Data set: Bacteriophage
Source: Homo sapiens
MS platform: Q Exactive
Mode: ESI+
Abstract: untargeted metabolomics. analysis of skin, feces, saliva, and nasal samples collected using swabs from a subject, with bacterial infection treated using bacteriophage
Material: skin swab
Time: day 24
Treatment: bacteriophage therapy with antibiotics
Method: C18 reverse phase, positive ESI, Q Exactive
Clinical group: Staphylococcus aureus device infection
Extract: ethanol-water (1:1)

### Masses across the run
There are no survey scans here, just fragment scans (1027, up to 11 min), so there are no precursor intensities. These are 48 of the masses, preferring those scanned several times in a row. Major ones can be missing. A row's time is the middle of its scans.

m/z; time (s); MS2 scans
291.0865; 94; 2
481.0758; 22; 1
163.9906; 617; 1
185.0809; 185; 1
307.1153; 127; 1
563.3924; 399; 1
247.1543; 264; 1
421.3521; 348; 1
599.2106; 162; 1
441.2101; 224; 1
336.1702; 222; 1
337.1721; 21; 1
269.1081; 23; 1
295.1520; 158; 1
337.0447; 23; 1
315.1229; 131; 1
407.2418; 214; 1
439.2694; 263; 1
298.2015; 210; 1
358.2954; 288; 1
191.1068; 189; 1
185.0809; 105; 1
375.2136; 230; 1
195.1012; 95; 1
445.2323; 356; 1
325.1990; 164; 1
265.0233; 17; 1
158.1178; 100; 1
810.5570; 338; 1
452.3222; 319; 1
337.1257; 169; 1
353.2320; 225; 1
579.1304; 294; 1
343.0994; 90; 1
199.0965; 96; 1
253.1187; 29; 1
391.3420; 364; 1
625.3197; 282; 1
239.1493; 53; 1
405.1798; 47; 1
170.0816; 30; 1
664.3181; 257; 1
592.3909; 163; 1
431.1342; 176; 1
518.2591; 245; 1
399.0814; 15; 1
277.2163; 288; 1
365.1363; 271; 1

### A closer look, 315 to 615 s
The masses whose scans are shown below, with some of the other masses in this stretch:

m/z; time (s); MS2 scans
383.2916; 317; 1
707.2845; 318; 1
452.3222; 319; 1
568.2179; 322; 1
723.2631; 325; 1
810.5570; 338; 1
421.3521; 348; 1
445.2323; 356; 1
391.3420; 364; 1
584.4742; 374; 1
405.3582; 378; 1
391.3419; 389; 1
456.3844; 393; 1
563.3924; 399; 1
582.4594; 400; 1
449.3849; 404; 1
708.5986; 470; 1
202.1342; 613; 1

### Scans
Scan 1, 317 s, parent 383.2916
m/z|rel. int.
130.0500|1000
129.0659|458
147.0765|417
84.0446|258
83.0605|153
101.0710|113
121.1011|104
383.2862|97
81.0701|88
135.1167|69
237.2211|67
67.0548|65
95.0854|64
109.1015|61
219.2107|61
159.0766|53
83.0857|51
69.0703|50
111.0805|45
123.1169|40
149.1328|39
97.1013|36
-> The ion is C21H39N2O4+.
Fragment ions:
  237.2211 C16H29O+
  219.2107 C16H27+
  159.0766 C6H11N2O3+
  147.0765 C5H11N2O3+
  135.1167 C10H15+
  130.0500 C5H8NO3+
  129.0659 C5H9N2O2+
  123.1169 C9H15+
  121.1011 C9H13+
  111.0805 C7H11O+
  109.1015 C8H13+
  101.0710 C4H9N2O+
  95.0854 C7H11+
  84.0446 C4H6NO+
  83.0857 C6H11+
  83.0605 C4H7N2+
  81.0701 C6H9+
  69.0703 C5H9+
  67.0548 C5H7+

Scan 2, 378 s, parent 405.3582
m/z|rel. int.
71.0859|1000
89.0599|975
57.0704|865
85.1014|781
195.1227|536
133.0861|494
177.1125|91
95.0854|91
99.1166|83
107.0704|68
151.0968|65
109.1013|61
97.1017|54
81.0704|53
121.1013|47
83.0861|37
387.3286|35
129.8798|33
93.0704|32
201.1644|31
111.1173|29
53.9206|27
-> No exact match. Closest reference: 3,6,9,12-Tetraoxatetracosan-1-ol, CCCCCCCCCCCCOCCOCCOCCOCCO ([M+H]+ 363.3105), shifted by +42.0470 (+C3H6). Ion C23H49O5+, neutral C23H48O5. Probably C3H6 more (longer chain); the site is not known. The link is tentative.
Fragment ions:
  195.1227 C8H19O5+
  151.0968 C6H15O4+
  111.1173 C8H15+
  107.0704 C4H11O3+
  99.1166 C7H15+
  97.1017 C7H13+
  85.1014 C6H13+
  83.0861 C6H11+
  71.0859 C5H11+
  57.0704 C4H9+

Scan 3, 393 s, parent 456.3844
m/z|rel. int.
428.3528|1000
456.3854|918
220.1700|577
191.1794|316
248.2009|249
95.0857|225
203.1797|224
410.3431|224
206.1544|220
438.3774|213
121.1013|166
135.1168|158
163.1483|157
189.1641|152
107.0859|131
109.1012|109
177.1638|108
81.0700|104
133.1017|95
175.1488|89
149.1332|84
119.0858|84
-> The ion is C30H50NO2+. Likely class: Prenol lipids.
Candidates for C30H49NO2 [M+H]+, with the chance of each:
  CC1(C)CCC2(C(N)=O)CCC3(C)C(=CCC4C5(C)CCC(O)C(C)(C)C5CCC43C)C2C1 (0.06)
  C=C(C)C1CCC2(C(N)=O)CCC3(C)C(CCC4C5(C)CCC(O)C(C)(C)C5CCC43C)C12 (0.05)
  C=C(C)C1CCC2(C=NO)CCC3(C)C(CCC4C5(C)CCC(O)C(C)(C)C5CCC43C)C12 (0.03)
  other (0.86)
Fragment ions:
  456.3854 C30H50NO2+ precursor
  428.3528 C28H46NO2+ loss of C2H4
  410.3431 C28H44NO+ loss of C2H6O
  248.2009 C16H26NO+
  220.1700 C14H22NO+
  206.1544 C13H20NO+
  203.1797 C15H23+
  191.1794 C14H23+
  189.1641 C14H21+
  177.1638 C13H21+
  175.1488 C13H19+
  163.1483 C12H19+
  149.1332 C11H17+
  135.1168 C10H15+
  133.1017 C10H13+
  121.1013 C9H13+
  119.0858 C9H11+
  109.1012 C8H13+
  107.0859 C8H11+
  95.0857 C7H11+
  81.0700 C6H9+

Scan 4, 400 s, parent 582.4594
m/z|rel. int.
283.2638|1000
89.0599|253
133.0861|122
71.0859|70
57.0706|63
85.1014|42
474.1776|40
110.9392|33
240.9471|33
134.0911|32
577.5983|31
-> Likely CCCCCCCCCCCCCCCC(=O)OCCOCCOCCOCCOCCOCCOCCO or a close isomer (C30H60O9, [M+NH4]+). Likely class: Fatty Acyls.
Fragment ions:
  283.2638 C18H35O2+
  133.0861 C6H13O3+
  89.0599 C4H9O2+
  85.1014 C6H13+
  71.0859 C5H11+
  57.0706 C4H9+

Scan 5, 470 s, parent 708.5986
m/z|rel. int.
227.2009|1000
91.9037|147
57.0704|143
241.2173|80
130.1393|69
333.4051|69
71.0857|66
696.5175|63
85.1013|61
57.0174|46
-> Small ions: 85.1013 C6H13+, 71.0857 C5H11+, 57.0704 C4H9+. Candidate ion formulas, none certain: C39H82NO9+, score 0.32.

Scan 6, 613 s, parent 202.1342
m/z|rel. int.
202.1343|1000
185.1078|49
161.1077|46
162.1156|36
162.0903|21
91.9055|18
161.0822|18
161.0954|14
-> The ion is C12H16N3+.
Fragment ions:
  202.1343 C12H16N3+ precursor
  185.1078 C12H13N2+ loss of NH3
  162.1156 C10H14N2+•
  161.1077 C10H13N2+ loss of C2H3N
  161.0954 C9H11N3+•

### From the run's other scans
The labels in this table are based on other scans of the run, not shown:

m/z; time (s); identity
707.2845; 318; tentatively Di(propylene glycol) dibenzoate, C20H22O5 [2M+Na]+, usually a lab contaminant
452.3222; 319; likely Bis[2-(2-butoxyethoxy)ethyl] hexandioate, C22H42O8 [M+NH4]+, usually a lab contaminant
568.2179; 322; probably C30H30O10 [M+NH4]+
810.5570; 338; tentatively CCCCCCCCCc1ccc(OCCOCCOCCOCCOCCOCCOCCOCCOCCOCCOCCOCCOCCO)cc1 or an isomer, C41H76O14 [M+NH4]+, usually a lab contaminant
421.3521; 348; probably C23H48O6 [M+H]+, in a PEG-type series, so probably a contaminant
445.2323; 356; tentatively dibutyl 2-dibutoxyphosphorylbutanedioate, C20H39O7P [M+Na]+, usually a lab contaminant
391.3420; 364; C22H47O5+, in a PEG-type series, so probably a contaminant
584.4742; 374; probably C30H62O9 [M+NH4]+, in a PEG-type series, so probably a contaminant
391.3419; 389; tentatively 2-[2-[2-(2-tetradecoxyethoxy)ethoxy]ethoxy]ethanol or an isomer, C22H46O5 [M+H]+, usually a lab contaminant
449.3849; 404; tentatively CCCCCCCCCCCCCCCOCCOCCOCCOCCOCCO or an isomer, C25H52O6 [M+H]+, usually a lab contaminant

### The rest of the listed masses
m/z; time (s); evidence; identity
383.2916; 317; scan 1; C21H39N2O4+
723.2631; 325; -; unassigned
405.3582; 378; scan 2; probably C23H48O5 [M+H]+, in a PEG-type series, so probably a contaminant
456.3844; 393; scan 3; C30H50NO2+
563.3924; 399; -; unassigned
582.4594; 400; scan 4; likely CCCCCCCCCCCCCCCC(=O)OCCOCCOCCOCCOCCOCCOCCO or an isomer, C30H60O9 [M+NH4]+, usually a lab contaminant
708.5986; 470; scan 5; unassigned
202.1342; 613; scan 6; C12H16N3+